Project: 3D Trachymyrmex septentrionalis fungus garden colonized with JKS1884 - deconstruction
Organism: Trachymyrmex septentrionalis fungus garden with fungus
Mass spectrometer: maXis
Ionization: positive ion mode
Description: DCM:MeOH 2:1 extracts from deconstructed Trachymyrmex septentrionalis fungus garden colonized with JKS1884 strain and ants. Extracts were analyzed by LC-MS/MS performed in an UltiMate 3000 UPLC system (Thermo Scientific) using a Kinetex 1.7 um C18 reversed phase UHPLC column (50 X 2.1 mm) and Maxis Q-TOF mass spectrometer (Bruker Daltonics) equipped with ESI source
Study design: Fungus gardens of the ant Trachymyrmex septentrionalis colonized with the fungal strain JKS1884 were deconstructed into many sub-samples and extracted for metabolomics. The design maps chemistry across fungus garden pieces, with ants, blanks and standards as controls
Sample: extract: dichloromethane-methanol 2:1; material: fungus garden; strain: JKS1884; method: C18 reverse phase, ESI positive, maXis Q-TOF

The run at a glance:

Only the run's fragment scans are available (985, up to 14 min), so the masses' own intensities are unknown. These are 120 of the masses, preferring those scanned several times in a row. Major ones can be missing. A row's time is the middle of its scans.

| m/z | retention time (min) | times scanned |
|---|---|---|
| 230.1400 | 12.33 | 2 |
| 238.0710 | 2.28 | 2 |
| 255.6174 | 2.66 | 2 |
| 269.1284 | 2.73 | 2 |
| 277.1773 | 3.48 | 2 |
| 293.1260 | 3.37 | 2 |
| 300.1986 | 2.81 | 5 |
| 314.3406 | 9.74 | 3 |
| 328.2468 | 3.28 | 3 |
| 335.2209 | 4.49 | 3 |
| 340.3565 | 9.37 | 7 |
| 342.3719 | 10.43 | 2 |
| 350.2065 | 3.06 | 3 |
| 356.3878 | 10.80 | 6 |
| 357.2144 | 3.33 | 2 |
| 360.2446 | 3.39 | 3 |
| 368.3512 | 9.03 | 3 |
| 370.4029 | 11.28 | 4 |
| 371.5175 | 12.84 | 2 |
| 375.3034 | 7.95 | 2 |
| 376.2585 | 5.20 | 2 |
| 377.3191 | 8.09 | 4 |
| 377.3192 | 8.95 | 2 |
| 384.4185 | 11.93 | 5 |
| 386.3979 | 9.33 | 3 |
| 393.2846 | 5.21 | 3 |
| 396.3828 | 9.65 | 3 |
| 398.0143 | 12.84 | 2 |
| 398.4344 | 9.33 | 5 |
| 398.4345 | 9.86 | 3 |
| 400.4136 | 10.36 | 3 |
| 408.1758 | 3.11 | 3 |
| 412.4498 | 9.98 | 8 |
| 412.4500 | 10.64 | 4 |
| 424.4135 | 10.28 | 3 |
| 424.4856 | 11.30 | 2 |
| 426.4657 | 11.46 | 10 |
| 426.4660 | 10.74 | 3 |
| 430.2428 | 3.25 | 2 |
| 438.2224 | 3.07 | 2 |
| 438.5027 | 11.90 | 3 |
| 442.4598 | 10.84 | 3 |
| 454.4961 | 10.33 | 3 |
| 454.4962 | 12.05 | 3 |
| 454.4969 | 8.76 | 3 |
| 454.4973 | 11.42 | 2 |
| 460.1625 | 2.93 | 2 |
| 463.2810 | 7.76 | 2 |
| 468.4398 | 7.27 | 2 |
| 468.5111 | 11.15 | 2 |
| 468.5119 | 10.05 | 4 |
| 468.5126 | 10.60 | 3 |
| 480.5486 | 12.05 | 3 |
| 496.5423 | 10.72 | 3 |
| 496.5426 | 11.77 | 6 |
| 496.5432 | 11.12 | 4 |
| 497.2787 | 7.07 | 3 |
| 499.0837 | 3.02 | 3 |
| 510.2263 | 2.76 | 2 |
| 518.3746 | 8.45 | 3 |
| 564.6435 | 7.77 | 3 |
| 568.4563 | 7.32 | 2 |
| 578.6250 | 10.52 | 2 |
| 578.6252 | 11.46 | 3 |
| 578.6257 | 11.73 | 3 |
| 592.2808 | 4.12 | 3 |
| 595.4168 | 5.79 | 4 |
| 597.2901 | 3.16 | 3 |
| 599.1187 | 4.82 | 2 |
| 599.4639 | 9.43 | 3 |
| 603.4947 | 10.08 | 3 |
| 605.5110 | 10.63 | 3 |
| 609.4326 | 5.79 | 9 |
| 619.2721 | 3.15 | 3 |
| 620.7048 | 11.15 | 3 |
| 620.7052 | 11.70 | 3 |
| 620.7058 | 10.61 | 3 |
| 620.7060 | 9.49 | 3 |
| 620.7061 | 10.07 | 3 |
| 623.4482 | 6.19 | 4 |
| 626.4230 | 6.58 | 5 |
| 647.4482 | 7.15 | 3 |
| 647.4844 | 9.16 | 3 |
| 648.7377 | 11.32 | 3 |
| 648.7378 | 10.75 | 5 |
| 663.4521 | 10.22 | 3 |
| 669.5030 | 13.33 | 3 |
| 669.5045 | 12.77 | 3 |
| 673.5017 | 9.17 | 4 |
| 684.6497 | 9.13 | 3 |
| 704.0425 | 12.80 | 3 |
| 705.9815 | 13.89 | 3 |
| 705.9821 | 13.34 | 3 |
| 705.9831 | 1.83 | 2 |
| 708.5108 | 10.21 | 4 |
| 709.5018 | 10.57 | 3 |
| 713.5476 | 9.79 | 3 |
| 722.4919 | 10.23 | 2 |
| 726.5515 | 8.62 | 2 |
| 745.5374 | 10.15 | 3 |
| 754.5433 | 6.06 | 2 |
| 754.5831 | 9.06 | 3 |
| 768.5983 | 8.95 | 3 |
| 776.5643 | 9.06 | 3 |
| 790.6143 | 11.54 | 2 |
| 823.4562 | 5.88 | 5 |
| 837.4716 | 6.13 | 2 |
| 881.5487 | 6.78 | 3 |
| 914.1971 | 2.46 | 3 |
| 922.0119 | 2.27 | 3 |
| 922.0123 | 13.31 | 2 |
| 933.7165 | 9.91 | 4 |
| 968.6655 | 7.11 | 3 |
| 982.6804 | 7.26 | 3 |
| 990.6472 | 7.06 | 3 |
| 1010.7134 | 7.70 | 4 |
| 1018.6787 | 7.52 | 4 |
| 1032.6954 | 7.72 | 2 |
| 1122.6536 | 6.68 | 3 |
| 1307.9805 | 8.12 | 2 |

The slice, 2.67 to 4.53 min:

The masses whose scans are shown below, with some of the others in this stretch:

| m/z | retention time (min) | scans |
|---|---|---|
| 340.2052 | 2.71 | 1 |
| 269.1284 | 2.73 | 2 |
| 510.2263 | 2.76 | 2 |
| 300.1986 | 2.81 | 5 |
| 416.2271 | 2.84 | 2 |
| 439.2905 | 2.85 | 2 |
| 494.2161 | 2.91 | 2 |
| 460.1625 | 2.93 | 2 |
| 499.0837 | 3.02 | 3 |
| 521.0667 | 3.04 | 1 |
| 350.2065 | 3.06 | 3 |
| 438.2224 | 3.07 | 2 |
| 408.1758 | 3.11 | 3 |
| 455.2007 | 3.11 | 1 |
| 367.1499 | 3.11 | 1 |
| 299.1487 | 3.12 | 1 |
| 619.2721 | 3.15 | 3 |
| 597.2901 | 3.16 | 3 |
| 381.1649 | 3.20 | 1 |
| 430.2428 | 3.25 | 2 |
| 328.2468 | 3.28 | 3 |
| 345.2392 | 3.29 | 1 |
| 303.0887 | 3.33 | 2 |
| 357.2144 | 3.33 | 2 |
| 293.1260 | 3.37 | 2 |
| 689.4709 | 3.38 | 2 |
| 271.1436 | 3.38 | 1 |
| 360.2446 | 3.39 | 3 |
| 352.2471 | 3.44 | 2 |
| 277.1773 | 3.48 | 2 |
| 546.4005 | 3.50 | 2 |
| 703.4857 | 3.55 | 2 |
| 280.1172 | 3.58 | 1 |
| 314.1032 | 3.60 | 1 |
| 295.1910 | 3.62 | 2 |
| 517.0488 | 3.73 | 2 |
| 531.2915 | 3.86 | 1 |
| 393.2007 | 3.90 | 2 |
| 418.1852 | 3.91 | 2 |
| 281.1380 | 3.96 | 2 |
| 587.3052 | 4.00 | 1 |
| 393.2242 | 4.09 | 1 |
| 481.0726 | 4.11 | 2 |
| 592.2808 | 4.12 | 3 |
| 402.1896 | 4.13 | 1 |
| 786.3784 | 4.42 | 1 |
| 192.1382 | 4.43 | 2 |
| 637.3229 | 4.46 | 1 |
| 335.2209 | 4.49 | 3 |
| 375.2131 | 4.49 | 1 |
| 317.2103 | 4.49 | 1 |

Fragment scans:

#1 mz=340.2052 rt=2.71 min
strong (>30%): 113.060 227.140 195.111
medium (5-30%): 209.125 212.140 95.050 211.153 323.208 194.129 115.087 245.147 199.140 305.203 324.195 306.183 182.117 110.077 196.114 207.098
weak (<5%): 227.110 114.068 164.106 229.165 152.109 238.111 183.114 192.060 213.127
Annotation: Fragments with one fitting formula: 115.087 C5H11N2O+, 113.060 C6H9O2+, 95.050 C6H7O+. No formula scored well. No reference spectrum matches.

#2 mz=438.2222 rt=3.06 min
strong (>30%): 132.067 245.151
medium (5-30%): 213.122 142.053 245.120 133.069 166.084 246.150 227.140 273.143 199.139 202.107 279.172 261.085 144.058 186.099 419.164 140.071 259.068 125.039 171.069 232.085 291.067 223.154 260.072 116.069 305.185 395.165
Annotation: Likely formula C21H31N3O7 ([M+H]+, ion C21H32N3O7+).

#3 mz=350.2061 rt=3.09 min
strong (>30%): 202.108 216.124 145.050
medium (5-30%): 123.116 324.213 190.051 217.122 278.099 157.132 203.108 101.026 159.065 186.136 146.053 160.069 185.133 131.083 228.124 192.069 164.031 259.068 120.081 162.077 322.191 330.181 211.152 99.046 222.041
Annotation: Ion formula probably C18H28N3O4+. This scan alone may not settle the call. (p = 0.75).
Assigned peaks: 228.124 C11H18NO4+; 217.122 C14H17O2+; 216.124 C10H18NO4+; 203.108 C13H15O2+; 202.108 C9H16NO4+; 190.051 C10H8NO3+; 185.133 C14H17+; 162.077 C6H12NO4+; 159.065 C7H11O4+; 145.050 C6H9O4+; 123.116 C9H15+; 120.081 C8H10N+

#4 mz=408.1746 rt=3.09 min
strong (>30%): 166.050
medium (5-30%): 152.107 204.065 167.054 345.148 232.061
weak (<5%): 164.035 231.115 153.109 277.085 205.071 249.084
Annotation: Ion formula probably C19H26N3O7+. (p = 0.60).
Assigned peaks: 232.061 C12H10NO4+; 166.050 C8H8NO3+; 164.035 C8H6NO3+; 152.107 C9H14NO+

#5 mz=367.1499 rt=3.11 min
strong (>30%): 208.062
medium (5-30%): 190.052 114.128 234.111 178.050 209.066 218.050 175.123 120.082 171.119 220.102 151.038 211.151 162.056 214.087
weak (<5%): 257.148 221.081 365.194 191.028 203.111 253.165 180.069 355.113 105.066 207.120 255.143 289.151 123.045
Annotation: Fragments with one fitting formula: 120.082 C8H10N+, 114.128 C7H16N+. No formula scored well. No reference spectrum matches.

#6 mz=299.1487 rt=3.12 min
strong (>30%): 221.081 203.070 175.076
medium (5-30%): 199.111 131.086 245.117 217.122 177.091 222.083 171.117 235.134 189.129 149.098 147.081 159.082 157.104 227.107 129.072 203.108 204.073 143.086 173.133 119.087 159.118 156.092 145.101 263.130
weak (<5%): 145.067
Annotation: [M+H]+ of Hydroheptilidic-acid (C15H22O6); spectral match. O1CC2(O)CCC(C(C)C)C(C=C(CO)C(=O)O)C2C1=O. Belongs to Prenol lipids.
Assigned peaks: 245.117 C15H17O3+ (loss of 3 H2O); 235.134 C14H19O3+ (loss of CH2O2 + H2O); 227.107 C15H15O2+; 221.081 C12H13O4+; 217.122 C14H17O2+; 203.070 C12H11O3+; 199.111 C14H15O+; 177.091 C11H13O2+; 173.133 C13H17+; 171.117 C13H15+; 147.081 C10H11O+; 145.101 C11H13+; 143.086 C11H11+; 131.086 C10H11+

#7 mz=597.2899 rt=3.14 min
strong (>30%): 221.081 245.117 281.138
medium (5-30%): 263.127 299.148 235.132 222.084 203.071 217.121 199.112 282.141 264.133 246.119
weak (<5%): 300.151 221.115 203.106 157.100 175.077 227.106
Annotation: Appears at about the same time as scan 6, and the two masses fit one molecule, C15H22O6, as [M+H]+ there and [2M+H]+ here. So this ion is probably C30H45O12+.
Assigned peaks: 299.148 C15H23O6+; 281.138 C15H21O5+; 263.127 C15H19O4+; 245.117 C15H17O3+; 221.081 C12H13O4+; 203.071 C12H11O3+; 199.112 C14H15O+

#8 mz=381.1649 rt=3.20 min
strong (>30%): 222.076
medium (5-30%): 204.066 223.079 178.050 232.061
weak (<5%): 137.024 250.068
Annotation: Likely formula C18H24N2O7 ([M+H]+, ion C18H25N2O7+). (p = 0.81). Likely class: Carboxylic acids and derivatives.
Assigned peaks: 232.061 C12H10NO4+; 222.076 C11H12NO4+; 204.066 C11H10NO3+; 178.050 C9H8NO3+; 137.024 C7H5O3+

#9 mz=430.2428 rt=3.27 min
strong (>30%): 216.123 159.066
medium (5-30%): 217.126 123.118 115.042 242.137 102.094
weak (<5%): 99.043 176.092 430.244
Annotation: Likely COC(=O)CCC(=O)OCCN1C(C)(C)CC(OC(=O)CCC(=O)OC)CC1(C)C (C21H35NO8, [M+H]+). (p = 0.78). Likely class: Carboxylic acids and derivatives.
Assigned peaks: 430.244 C21H36NO8+ precursor; 216.123 C10H18NO4+; 159.066 C7H11O4+ from *CCOC(=O)CCC(=O)OC; 99.043 C5H7O2+
Chance of each structure for C21H35NO8 [M+H]+: COC(=O)CCC(=O)OCCN1C(C)(C)CC(OC(=O)CCC(=O)OC)CC1(C)C: 78%; other: 22%

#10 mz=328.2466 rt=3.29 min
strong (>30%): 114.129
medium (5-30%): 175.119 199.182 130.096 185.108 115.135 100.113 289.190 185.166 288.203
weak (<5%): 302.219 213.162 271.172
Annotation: Ion formula probably C18H34NO4+. This scan alone may not settle the call. (p = 0.80).
Assigned peaks: 114.129 C7H16N+; 100.113 C6H14N+

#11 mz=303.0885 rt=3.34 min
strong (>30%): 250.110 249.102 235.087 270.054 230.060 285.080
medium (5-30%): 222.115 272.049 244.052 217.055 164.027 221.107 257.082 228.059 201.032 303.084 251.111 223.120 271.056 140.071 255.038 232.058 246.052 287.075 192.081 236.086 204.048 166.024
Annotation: Neutral losses: H2O to 285.080. Tentative formulas, best first: C16H16ClN2O2+, score 0.78. If right, neutral C16H15ClN2O2, [M+H]+. Assuming C16H16ClN2O2+: assigned product ions: 285.080 C16H14ClN2O+, 249.102 C16H13N2O+, 244.052 C14H11ClNO+, 235.087 C15H11N2O+, 221.107 C15H13N2+, 192.081 C14H10N+, 164.027 C9H7ClN+, 140.071 C7H10NO2+. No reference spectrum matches.

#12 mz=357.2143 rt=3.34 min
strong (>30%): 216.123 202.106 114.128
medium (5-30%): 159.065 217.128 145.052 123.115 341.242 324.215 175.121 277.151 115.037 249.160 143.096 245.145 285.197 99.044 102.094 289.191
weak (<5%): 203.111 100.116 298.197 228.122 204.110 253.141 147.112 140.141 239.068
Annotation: Probably not a sample metabolite as such: magnesium adduct ion, MgC17H34N2O2Cl+. (p = 0.51)

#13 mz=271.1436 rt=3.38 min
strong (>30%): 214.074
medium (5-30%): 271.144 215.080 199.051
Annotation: Neutral formula C16H18N2O2 ([M+H]+); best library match Quinolactacin A, SMILES O=c1c2c(n(C)c3ccccc13)C(C(C)CC)NC2=O. Regioisomers cannot be ruled out by MS2. (Organoheterocyclic compounds > Quinolines and derivatives).
Assigned peaks: 271.144 C16H19N2O2+ precursor; 214.074 C12H10N2O2+•; 199.051 C11H7N2O2+ (loss of C5H12)

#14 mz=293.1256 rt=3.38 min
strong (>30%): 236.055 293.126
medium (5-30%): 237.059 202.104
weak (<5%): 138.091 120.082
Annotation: Appears at about the same time as scan 13, and the two masses fit one molecule, C16H18N2O2, as [M+H]+ there and [M+Na]+ here. [M+Na]+ of C16H18N2O2; best candidate, uncertain: Quinolactacin A, CCC(C)C1N=C(O)c2c1n(C)c1ccccc1c2=O. This scan alone may not settle the call. (p = 0.56).
Assigned peaks: 293.126 C16H18N2NaO2+ precursor; 236.055 C12H9N2NaO2+•
Chance of each structure for C16H18N2O2 [M+Na]+: Quinolactacin A, CCC(C)C1N=C(O)c2c1n(C)c1ccccc1c2=O: 56%; Quinolactacin E, CC(C)CC1NC(=O)c2c1n(C)c1ccccc1c2=O: 10%; other: 34%

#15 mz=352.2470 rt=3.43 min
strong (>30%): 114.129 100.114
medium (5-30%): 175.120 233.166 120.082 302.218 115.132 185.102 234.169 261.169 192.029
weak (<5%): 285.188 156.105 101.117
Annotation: Ion formula probably C20H34NO4+. This scan alone may not settle the call.

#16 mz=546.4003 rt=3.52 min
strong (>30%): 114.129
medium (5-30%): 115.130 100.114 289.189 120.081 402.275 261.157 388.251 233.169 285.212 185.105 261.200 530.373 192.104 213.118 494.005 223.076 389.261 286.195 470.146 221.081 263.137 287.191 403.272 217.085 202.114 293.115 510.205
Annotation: Ion formula probably C29H56NO8+.

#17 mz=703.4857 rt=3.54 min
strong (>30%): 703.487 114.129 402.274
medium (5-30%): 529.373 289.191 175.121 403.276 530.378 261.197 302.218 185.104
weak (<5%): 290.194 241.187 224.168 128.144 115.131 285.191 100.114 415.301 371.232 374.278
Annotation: Ion formula probably C36H63N8O6+. (p = 0.67).
Assigned peaks: 703.487 C36H63N8O6+ precursor; 289.191 C17H25N2O2+; 261.197 C16H25N2O+; 185.104 C7H13N4O2+; 128.144 C8H18N+
Chance of each structure for C36H62N8O6 [M+H]+: CCC(C)C(C(=O)NC(CCCN=C(N)N)C(=O)O)N(C)C(=O)C(CC(C)C)NC(=O)C(Cc1ccccc1)NC(=O)C(CC(C)C)N(C)C: 17%; other: 83%

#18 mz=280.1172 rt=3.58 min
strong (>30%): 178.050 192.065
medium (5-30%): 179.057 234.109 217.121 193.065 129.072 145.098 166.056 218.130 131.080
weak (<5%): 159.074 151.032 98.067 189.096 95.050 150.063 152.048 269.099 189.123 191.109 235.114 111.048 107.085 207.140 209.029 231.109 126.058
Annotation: The ion is C14H18NO5+. This scan alone may not settle the call. (p = 0.96).
Assigned peaks: 192.065 C10H10NO3+ (loss of C4H8O2); 178.050 C9H8NO3+; 95.050 C6H7O+

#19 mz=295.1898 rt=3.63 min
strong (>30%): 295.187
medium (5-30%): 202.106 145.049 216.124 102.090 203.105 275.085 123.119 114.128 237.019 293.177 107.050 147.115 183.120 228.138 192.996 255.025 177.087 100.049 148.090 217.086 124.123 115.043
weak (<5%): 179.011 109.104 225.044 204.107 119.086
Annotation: Fragments with one fitting formula: 119.086 C9H11+, 114.128 C7H16N+, 107.050 C7H7O+. No formula scored well. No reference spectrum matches.

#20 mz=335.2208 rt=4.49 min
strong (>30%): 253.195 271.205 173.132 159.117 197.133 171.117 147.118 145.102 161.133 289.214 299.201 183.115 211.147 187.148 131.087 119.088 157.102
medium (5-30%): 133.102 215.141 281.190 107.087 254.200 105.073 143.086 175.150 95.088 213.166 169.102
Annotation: Likely formula C20H30O4 ([M+H]+, ion C20H31O4+). (p = 0.87).
Assigned peaks: 299.201 C20H27O2+ (loss of 2 H2O); 281.190 C20H25O+ (loss of 3 H2O); 271.205 C19H27O+ (loss of CH2O2 + H2O); 253.195 C19H25+; 187.148 C14H19+; 171.117 C13H15+; 169.102 C13H13+; 161.133 C12H17+; 159.117 C12H15+; 157.102 C12H13+; 147.118 C11H15+; 145.102 C11H13+; 143.086 C11H11+; 133.102 C10H13+

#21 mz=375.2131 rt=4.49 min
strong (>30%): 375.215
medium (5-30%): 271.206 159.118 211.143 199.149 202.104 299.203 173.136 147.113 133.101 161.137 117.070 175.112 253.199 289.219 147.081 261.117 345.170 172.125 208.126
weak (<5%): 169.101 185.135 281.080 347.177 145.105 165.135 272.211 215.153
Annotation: Likely formula C20H32O5 ([M+Na]+, ion C20H32NaO5+).

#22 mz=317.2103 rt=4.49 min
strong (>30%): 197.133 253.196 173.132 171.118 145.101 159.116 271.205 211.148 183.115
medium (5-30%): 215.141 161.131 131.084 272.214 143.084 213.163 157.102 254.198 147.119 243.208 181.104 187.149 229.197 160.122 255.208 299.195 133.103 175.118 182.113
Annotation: Appears at about the same time as scan 20, and the two masses fit one molecule, C20H30O4, as [M+H]+ there and [M+H-H2O]+ here. The ion is then C20H29O3+.
Assigned peaks: 272.214 C19H28O+•; 271.205 C19H27O+ (loss of CH2O2); 253.196 C19H25+ (loss of CH2O2 + H2O); 213.163 C16H21+; 211.148 C16H19+; 197.133 C15H17+; 187.149 C14H19+; 173.132 C13H17+; 171.118 C13H15+; 157.102 C12H13+; 145.101 C11H13+
Chance of each structure for C20H28O3 [M+H]+: CC(C)(O)c1ccc2c(c1)CCC1C(C)(C(=O)O)CCCC21C: 29%; Majusanic acid E, CC(CO)c1ccc2c(c1)CCC1C(C)(C(=O)O)CCCC21C: 3%; other: 68%

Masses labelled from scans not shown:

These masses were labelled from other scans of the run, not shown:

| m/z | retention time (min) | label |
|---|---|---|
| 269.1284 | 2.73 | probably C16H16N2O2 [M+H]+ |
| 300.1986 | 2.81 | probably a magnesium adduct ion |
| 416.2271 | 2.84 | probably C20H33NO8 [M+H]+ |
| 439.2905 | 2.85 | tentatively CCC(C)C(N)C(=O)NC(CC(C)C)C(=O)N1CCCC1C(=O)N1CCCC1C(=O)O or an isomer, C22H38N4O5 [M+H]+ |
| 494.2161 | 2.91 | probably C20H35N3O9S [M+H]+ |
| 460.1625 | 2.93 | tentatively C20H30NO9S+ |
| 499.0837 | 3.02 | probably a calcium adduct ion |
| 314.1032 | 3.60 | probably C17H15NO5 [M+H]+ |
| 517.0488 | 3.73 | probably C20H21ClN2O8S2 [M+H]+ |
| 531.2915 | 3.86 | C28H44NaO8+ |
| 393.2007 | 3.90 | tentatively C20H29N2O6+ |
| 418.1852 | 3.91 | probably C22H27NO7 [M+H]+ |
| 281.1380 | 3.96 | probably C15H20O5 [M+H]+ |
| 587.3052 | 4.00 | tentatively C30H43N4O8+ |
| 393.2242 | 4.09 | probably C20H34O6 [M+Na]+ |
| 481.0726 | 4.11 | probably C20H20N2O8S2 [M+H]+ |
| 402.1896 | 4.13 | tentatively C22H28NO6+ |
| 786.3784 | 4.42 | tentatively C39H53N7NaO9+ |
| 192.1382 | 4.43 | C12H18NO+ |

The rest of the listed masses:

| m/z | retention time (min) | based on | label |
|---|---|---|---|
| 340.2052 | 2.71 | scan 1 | no label |
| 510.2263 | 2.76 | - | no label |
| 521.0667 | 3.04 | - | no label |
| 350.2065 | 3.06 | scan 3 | tentatively C18H28N3O4+ |
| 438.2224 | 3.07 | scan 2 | probably C21H31N3O7 [M+H]+ |
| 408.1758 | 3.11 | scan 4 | tentatively C19H26N3O7+ |
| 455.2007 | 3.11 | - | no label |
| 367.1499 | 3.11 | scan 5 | no label |
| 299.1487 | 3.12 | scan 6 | putatively Hydroheptilidic-acid, C15H22O6 [M+H]+ |
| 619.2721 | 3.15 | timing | probably [2M+Na]+ of the molecule that gives 299.1487 (putatively Hydroheptilidic-acid) |
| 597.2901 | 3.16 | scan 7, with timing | probably [2M+H]+ of the molecule that gives 299.1487 (putatively Hydroheptilidic-acid) |
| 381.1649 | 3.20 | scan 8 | probably C18H24N2O7 [M+H]+ |
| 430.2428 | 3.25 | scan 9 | likely COC(=O)CCC(=O)OCCN1C(C)(C)CC(OC(=O)CCC(=O)OC)CC1(C)C, C21H35NO8 [M+H]+, usually a lab contaminant |
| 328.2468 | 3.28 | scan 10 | tentatively C18H34NO4+ |
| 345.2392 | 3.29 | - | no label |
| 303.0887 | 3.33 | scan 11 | no label |
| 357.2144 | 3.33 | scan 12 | probably a magnesium adduct ion |
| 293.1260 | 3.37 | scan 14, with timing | probably [M+Na]+ of the molecule that gives 271.1436 (putatively Quinolactacin A) |
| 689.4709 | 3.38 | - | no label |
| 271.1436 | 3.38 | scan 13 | putatively Quinolactacin A, C16H18N2O2 [M+H]+ |
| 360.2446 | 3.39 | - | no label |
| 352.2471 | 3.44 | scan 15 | tentatively C20H34NO4+ |
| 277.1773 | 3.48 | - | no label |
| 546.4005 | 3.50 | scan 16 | tentatively C29H56NO8+ |
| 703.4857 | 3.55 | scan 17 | tentatively C36H63N8O6+ |
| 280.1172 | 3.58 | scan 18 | probably C14H18NO5+ |
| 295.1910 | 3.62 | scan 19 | no label |
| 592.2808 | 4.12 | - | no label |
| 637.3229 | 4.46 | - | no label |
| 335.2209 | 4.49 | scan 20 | probably C20H30O4 [M+H]+ |
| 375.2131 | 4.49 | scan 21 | probably C20H32O5 [M+Na]+ |
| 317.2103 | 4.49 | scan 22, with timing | probably [M+H-H2O]+ of the molecule that gives 335.2209 (C20H30O4) |

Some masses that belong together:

- At 3.12 min, 3 masses probably come from one molecule, putatively Hydroheptilidic-acid (C15H22O6): 299.1487 [M+H]+, 597.2901 [2M+H]+ and 619.2721 [2M+Na]+.
- At 3.38 min, 2 masses probably come from one molecule, putatively Quinolactacin A (C16H18N2O2): 271.1436 [M+H]+ and 293.1260 [M+Na]+.
- At 4.49 min, 2 masses probably come from one molecule, C20H30O4: 335.2209 [M+H]+ and 317.2103 [M+H-H2O]+.